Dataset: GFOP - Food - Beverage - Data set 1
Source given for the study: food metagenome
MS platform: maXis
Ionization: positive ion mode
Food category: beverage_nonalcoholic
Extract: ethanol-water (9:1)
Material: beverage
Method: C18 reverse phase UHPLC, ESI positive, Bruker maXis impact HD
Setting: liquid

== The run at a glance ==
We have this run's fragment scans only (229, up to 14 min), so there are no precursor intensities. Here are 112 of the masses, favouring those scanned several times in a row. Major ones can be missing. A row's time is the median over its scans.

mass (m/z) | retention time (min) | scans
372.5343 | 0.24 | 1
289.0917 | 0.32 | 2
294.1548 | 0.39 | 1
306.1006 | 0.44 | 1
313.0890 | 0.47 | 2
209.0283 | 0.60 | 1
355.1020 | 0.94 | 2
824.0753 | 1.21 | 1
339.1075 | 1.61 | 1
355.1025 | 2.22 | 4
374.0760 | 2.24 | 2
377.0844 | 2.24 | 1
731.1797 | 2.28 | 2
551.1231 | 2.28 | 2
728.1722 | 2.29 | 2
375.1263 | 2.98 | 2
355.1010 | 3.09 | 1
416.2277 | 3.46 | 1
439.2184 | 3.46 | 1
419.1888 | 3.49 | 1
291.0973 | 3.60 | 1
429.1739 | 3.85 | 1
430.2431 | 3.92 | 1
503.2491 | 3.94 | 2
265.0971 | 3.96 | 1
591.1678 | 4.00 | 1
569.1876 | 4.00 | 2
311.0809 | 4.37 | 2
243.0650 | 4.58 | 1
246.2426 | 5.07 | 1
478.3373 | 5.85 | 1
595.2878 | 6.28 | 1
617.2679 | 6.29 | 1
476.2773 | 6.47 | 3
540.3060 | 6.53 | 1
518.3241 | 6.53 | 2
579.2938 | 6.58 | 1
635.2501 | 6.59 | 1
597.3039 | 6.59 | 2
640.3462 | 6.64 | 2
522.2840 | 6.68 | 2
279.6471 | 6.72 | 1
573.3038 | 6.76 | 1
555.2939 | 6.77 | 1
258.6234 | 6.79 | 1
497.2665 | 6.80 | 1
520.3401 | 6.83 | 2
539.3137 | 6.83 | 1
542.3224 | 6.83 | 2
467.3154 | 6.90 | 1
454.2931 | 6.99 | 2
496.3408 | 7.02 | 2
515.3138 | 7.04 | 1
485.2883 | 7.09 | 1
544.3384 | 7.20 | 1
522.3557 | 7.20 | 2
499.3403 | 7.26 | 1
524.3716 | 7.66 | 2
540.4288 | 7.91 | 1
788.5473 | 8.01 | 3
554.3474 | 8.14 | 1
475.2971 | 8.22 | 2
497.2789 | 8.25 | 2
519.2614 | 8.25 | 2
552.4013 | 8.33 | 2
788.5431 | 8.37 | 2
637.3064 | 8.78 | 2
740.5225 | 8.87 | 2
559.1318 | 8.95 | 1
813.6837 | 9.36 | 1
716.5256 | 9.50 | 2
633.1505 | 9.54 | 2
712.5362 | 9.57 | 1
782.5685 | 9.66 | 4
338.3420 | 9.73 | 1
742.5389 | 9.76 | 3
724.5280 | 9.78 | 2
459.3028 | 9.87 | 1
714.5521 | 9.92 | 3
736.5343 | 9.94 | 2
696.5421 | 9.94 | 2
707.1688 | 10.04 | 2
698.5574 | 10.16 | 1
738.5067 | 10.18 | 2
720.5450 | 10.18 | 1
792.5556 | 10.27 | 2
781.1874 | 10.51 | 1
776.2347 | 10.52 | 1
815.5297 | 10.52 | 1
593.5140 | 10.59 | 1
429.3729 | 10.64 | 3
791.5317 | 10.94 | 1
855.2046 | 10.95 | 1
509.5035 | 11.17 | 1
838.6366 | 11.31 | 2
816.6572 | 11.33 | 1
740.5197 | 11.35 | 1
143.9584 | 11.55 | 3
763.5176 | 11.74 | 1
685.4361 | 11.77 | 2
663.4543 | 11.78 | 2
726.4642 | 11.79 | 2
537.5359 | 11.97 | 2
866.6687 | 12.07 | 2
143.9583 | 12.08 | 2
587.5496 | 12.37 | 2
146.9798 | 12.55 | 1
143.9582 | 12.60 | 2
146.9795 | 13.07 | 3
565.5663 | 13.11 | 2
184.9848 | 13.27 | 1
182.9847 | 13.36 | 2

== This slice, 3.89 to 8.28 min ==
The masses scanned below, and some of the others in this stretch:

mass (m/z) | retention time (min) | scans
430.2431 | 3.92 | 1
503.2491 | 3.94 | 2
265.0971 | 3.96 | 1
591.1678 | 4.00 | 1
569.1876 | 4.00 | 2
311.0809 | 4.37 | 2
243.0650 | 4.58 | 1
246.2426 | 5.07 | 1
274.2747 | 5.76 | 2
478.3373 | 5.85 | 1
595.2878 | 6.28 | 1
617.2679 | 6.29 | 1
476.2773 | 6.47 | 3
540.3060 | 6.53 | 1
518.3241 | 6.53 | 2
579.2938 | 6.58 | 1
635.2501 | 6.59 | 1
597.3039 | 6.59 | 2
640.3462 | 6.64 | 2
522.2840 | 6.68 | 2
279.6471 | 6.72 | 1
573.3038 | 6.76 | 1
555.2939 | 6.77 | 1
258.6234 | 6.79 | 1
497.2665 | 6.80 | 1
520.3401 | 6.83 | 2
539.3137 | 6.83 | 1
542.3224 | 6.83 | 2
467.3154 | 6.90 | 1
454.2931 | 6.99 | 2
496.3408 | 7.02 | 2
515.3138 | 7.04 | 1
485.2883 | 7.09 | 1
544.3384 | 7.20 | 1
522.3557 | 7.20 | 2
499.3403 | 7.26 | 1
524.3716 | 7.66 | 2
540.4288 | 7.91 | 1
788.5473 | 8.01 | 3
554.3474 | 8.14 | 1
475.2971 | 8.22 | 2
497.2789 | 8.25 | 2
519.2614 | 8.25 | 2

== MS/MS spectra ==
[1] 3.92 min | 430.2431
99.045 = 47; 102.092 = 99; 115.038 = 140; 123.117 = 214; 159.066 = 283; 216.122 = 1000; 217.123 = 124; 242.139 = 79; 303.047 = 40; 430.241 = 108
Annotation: Likely COC(=O)CCC(=O)OCCN1C(C)(C)CC(OC(=O)CCC(=O)OC)CC1(C)C (C21H35NO8, [M+H]+). (p = 0.78). Class: Carboxylic acids and derivatives.
Assigned peaks:
430.241 = C21H36NO8+ precursor
242.139 = C12H20NO4+
216.122 = C10H18NO4+
159.066 = C7H11O4+
123.117 = C9H15+
115.038 = C5H7O3+
102.092 = C5H12NO+
Chance of each structure for C21H35NO8 [M+H]+:
COC(=O)CCC(=O)OCCN1C(C)(C)CC(OC(=O)CCC(=O)OC)CC1(C)C 0.78
none of these 0.22

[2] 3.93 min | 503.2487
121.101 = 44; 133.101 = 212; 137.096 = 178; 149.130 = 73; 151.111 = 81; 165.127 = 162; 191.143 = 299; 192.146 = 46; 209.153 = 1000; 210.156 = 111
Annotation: [M+H]+ of C24H38O11; a weak lead is CC1=C(C=CC(C)OC2OC(COC3OCC(O)C(O)C3O)C(O)C(O)C2O)C(C)(C)CC(=O)C1 or something close to it. (p = 0.51). Class: Fatty Acyls.
Assigned peaks:
209.153 = C13H21O2+
191.143 = C13H19O+
165.127 = C11H17O+
151.111 = C10H15O+
137.096 = C9H13O+
133.101 = C10H13+
121.101 = C9H13+
Chance of each structure for C24H38O11 [M+H]+:
CC1=C(C=CC(C)OC2OC(COC3OCC(O)C(O)C3O)C(O)C(O)C2O)C(C)(C)CC(=O)C1 0.25
CC1=CC(=O)CC(C)(C)C1C=CC(C)OC1OC(COC2OC(CO)C(O)C2O)C(O)C(O)C1O 0.07
CC1=C(C=CC(C)OC2OC(CO)C(O)C(O)C2OC2OCC(O)(CO)C2O)C(C)(C)CC(=O)C1 0.05
3-Oxo-alpha-ionol 9-[apiosyl-(1->6)-glucoside], CC1=CC(=O)CC(C)(C)C1C=CC(C)OC1OC(COC2OCC(O)(CO)C2O)C(O)C(O)C1O 0.03
none of these 0.60

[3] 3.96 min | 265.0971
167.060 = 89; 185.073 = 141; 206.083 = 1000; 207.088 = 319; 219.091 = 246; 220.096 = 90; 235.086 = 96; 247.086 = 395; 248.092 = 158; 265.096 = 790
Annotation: Likely Perlolyrine, OCc1ccc(-c2nccc3c2[nH]c2ccccc23)o1 (C16H12N2O2, [M+H]+). (p = 0.74).
Assigned peaks:
265.096 = C16H13N2O2+ precursor
247.086 = C16H11N2O+ loss of H2O
235.086 = C15H11N2O+ loss of CH2O
219.091 = C15H11N2+ loss of CH2O2
206.083 = C14H10N2+•
167.060 = C11H7N2+ loss of C5H6O2
Chance of each structure for C16H12N2O2 [M+H]+:
Perlolyrine, OCc1ccc(-c2nccc3c2[nH]c2ccccc23)o1 0.74
none of these 0.26

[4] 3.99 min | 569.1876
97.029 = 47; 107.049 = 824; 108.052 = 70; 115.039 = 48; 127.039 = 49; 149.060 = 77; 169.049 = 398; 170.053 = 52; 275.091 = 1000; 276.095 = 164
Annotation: Ion C26H33O14+, likely [M+H]+ of C26H32O14; structure open. (p = 1.00). Class: Flavonoids.
Assigned peaks:
275.091 = C15H15O5+
169.049 = C8H9O4+
149.060 = C9H9O2+
127.039 = C6H7O3+
115.039 = C5H7O3+
107.049 = C7H7O+
97.029 = C5H5O2+

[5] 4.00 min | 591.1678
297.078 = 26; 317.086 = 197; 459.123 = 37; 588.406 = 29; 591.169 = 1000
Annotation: Appears at about the same time as scan 4, and the two masses fit one molecule, C26H32O14, as [M+H]+ there and [M+Na]+ here. The ion is then C26H32NaO14+.
Assigned peaks:
591.169 = C26H32NaO14+ precursor
459.123 = C21H24NaO10+
317.086 = C13H17O9+
297.078 = C8H18NaO10+

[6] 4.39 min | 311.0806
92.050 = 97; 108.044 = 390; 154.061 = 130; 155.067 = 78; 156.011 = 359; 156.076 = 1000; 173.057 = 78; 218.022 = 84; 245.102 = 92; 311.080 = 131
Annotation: Likely Sulfadimethoxine, COc1cc(NS(=O)(=O)c2ccc(N)cc2)nc(OC)n1 (C12H14N4O4S, [M+H]+). (p = 0.79).
Assigned peaks:
311.080 = C12H15N4O4S+ precursor
245.102 = C12H13N4O2+ loss of H2O2S
218.022 = C6H8N3O4S+ loss of C6H7N
156.076 = C6H10N3O2+
156.011 = C6H6NO2S+
154.061 = C6H8N3O2+
108.044 = C6H6NO+
92.050 = C6H6N+
Chance of each structure for C12H14N4O4S [M+H]+:
Sulfadimethoxine, COc1cc(NS(=O)(=O)c2ccc(N)cc2)nc(OC)n1 0.79
sulphamoprine, COc1cc(OC)nc(NS(=O)(=O)c2ccc(N)cc2)n1 0.09
Sulfadoxine, COc1ncnc(NS(=O)(=O)c2ccc(N)cc2)c1OC 0.05
none of these 0.07

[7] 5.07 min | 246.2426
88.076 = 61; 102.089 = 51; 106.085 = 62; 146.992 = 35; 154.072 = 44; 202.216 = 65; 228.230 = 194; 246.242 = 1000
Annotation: Composition C14H32NO2+; not identified further. This scan alone may not settle the call.

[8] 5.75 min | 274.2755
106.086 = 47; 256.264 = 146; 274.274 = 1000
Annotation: Composition C16H36NO2+; not identified further. This scan alone may not settle the call.

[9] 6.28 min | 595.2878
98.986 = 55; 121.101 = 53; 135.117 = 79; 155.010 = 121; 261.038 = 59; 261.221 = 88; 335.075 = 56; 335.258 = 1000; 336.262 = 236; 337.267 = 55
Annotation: Probably LPI 18:3, C27H47O12P, as [M+H]+. (p = 0.78).
Assigned peaks:
335.258 = C21H35O3+
261.221 = C18H29O+
261.038 = C13H9O6+
155.010 = C3H8O5P+
135.117 = C10H15+
121.101 = C9H13+

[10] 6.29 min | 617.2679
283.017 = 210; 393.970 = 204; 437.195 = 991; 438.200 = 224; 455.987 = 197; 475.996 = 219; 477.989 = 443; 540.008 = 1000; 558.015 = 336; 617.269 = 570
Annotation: Elutes with scan 9, and the two masses fit one molecule, C27H47O12P, as [M+H]+ there and [M+Na]+ here. So this ion is probably C27H47NaO12P+.

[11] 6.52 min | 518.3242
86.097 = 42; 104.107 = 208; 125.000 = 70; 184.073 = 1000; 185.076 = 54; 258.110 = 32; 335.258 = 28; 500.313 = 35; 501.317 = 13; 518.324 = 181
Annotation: lysophosphatidylcholine; LPC 18:3; C26H48NO7P; [M+H]+.
Assigned peaks:
518.324 = C26H49NO7P+ precursor
184.073 = C5H15NO4P+
125.000 = C2H6O4P+
104.107 = C5H14NO+
86.097 = C5H12N+

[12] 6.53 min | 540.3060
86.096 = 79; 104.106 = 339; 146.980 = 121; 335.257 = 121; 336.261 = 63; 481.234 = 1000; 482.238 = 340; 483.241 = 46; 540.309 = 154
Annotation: Elutes with scan 11, and together they fit one molecule, C26H48NO7P, as [M+H]+ there and [M+Na]+ here. That would make the ion C26H48NNaO7P+.
Assigned peaks:
540.309 = C26H48NNaO7P+ precursor
481.234 = C23H39NaO7P+ loss of C3H9N
104.106 = C5H14NO+
86.096 = C5H12N+

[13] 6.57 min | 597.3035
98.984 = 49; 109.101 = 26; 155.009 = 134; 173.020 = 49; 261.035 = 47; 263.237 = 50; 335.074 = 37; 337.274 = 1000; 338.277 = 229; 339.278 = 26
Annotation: A weak lead: LPI 18:2, C27H49O12P, [M+H]+. (p = 0.67).
Assigned peaks:
337.274 = C21H37O3+
263.237 = C18H31O+
261.035 = C6H14O9P+
173.020 = C3H10O6P+
155.009 = C3H8O5P+
98.984 = H4O4P+

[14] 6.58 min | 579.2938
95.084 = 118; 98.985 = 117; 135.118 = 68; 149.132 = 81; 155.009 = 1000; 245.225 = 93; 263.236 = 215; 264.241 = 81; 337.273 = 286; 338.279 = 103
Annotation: Comes out with scan 13, and together they fit one molecule, C27H49O12P, as [M+H]+ there and [M+H-H2O]+ here. That would make the ion C27H48O11P+.

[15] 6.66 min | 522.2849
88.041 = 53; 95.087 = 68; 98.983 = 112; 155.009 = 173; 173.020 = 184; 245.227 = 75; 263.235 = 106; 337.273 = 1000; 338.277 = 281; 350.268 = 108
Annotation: Probably LPS 18:2, C24H44NO9P, as [M+H]+. (p = 0.72).
Assigned peaks:
350.268 = C21H36NO3+
337.273 = C21H37O3+
263.235 = C18H31O+
173.020 = C3H10O6P+
155.009 = C3H8O5P+
98.983 = H4O4P+

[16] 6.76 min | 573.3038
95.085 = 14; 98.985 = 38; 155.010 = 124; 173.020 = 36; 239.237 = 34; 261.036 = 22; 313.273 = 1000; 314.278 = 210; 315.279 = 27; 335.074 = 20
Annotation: Probably LPI 16:0, C25H49O12P, as [M+H]+. (p = 0.90).
Assigned peaks:
313.273 = C19H37O3+
155.010 = C3H8O5P+

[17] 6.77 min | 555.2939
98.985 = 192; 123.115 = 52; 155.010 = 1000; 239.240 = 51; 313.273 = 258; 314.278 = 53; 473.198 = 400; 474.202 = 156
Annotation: Probably LPI 16:0, C25H49O12P, as [M+H-H2O]+. (p = 0.73).
Assigned peaks:
313.273 = C19H37O3+
155.010 = C3H8O5P+
98.985 = H4O4P+

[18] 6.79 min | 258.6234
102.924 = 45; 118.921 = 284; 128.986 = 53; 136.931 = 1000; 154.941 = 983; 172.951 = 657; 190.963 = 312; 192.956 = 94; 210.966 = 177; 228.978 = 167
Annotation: Likely inorganic or metal-containing ion. (p = 0.80)

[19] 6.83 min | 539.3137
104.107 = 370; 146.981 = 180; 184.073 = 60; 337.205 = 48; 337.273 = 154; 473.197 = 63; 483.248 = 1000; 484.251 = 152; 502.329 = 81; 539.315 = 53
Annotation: Neutral losses: C4H8 to 483.248. Fragments with one fitting formula: 104.107 C5H14NO+. Commonly read as 104.107 (choline), though other structures fit. Formula: undetermined. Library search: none.

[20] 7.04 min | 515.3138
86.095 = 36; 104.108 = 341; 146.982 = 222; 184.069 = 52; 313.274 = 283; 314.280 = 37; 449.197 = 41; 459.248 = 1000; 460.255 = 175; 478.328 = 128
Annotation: Neutral losses: C4H8 to 459.248. Fragments with one fitting formula: 104.108 C5H14NO+. Commonly read as 104.108 (choline), though other structures fit. Formula: undetermined. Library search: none.

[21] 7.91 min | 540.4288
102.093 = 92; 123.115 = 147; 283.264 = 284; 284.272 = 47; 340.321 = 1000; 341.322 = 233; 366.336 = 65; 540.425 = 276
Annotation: Ion C31H58NO6+, likely [M+H]+ of C31H57NO6; structure open. (p = 0.81). Class: Fatty Acyls.
Assigned peaks:
540.425 = C31H58NO6+ precursor
366.336 = C23H44NO2+
340.321 = C21H42NO2+
283.264 = C18H35O2+
123.115 = C9H15+
Chance of each structure for C31H57NO6 [M+H]+:
CCCCCCCCCCCCCCCC(=O)OCCN1C(C)(C)CC(OC(=O)CCC(=O)O)CC1(C)C (in silico) 0.23
none of these 0.77

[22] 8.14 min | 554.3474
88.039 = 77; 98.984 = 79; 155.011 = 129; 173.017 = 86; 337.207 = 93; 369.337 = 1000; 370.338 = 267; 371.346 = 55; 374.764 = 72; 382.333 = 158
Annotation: Probably LPS 20:0, C26H52NO9P, as [M+H]+. (p = 0.84).
Assigned peaks:
382.333 = C23H44NO3+
369.337 = C23H45O3+
155.011 = C3H8O5P+
98.984 = H4O4P+
88.039 = C3H6NO2+

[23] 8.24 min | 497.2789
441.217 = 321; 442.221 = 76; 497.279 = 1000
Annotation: [M+Na]+ of C28H43O4P; best candidate, uncertain: bis(2,4-ditert-butylphenyl) hydrogen phosphate, CC(C)(C)c1ccc(OP(=O)(O)Oc2ccc(C(C)(C)C)cc2C(C)(C)C)c(C(C)(C)C)c1. (p = 0.54). Class: Organic phosphoric acids and derivatives. This ion alone may not settle the call.
Assigned peaks:
497.279 = C28H43NaO4P+ precursor
441.217 = C24H35NaO4P+ loss of C4H8

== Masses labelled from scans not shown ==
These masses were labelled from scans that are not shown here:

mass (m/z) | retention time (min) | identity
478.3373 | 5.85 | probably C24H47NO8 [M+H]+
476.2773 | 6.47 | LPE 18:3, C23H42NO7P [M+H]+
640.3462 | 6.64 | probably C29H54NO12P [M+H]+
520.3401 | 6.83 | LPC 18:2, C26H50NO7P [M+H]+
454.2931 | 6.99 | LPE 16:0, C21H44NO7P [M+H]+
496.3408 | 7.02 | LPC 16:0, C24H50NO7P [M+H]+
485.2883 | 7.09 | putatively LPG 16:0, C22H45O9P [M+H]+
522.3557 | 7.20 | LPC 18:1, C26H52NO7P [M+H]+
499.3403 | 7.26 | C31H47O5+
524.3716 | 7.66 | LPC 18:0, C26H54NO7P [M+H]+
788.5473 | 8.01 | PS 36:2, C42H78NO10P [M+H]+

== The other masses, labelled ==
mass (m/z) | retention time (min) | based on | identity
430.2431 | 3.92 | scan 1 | likely COC(=O)CCC(=O)OCCN1C(C)(C)CC(OC(=O)CCC(=O)OC)CC1(C)C, C21H35NO8 [M+H]+, usually a lab contaminant
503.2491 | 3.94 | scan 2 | tentatively CC1=C(C=CC(C)OC2OC(COC3OCC(O)C(O)C3O)C(O)C(O)C2O)C(C)(C)CC(=O)C1 or an isomer, C24H38O11 [M+H]+
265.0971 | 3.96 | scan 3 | likely Perlolyrine, C16H12N2O2 [M+H]+
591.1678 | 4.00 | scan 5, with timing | probably [M+Na]+ of the molecule that gives 569.1876 (C26H32O14)
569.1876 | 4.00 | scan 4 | probably C26H32O14 [M+H]+
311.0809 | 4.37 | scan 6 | likely Sulfadimethoxine, C12H14N4O4S [M+H]+, often an added standard
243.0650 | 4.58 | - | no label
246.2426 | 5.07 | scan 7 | probably C14H32NO2+
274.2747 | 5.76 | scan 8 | probably C16H36NO2+
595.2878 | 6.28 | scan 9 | likely LPI 18:3, C27H47O12P [M+H]+
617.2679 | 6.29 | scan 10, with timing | probably [M+Na]+ of the molecule that gives 595.2878 (likely LPI 18:3)
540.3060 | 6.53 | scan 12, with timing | probably [M+Na]+ of the molecule that gives 518.3241 (LPC 18:3)
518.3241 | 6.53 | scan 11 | LPC 18:3, C26H48NO7P [M+H]+
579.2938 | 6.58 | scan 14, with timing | probably [M+H-H2O]+ of the molecule that gives 597.3039 (tentatively LPI 18:2)
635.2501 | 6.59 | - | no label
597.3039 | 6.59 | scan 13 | tentatively LPI 18:2, C27H49O12P [M+H]+
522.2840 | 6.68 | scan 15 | likely LPS 18:2, C24H44NO9P [M+H]+
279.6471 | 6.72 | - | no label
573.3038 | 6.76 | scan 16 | likely LPI 16:0, C25H49O12P [M+H]+
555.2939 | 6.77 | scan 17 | likely LPI 16:0, C25H49O12P [M+H-H2O]+
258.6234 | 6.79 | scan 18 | probably an inorganic or metal-containing ion
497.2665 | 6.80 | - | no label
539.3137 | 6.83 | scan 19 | no label
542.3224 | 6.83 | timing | probably [M+Na]+ of the molecule that gives 520.3401 (LPC 18:2)
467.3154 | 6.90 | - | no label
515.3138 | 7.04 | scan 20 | no label
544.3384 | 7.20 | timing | probably [M+Na]+ of the molecule that gives 522.3557 (LPC 18:1)
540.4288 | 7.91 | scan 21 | probably C31H57NO6 [M+H]+
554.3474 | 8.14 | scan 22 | likely LPS 20:0, C26H52NO9P [M+H]+
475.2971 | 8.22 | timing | probably [M+H]+ of the molecule that gives 497.2789 (C28H43O4P), usually a lab contaminant
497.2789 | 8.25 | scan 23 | tentatively bis(2,4-ditert-butylphenyl) hydrogen phosphate, C28H43O4P [M+Na]+, usually a lab contaminant
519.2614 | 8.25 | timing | probably [M+2Na-H]+ of the molecule that gives 497.2789 (C28H43O4P), usually a lab contaminant

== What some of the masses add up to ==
- At 4.00 min, 2 masses probably come from one molecule, C26H32O14: 569.1876 [M+H]+ and 591.1678 [M+Na]+.
- At 6.28 min, 2 masses probably come from one molecule, likely LPI 18:3 (C27H47O12P): 595.2878 [M+H]+ and 617.2679 [M+Na]+.
- At 6.53 min, 2 masses probably come from one molecule, LPC 18:3 (C26H48NO7P): 518.3241 [M+H]+ and 540.3060 [M+Na]+.
- At 6.59 min, 2 masses probably come from one molecule, tentatively LPI 18:2 (C27H49O12P): 597.3039 [M+H]+ and 579.2938 [M+H-H2O]+.
- At 6.83 min, 2 masses probably come from one molecule, LPC 18:2 (C26H50NO7P): 520.3401 [M+H]+ and 542.3224 [M+Na]+.
- At 7.20 min, 2 masses probably come from one molecule, LPC 18:1 (C26H52NO7P): 522.3557 [M+H]+ and 544.3384 [M+Na]+.
- At 8.25 min, 3 masses probably come from one molecule, tentatively bis(2,4-ditert-butylphenyl) hydrogen phosphate (C28H43O4P), usually a lab contaminant: 497.2789 [M+Na]+, 475.2971 [M+H]+ and 519.2614 [M+2Na-H]+.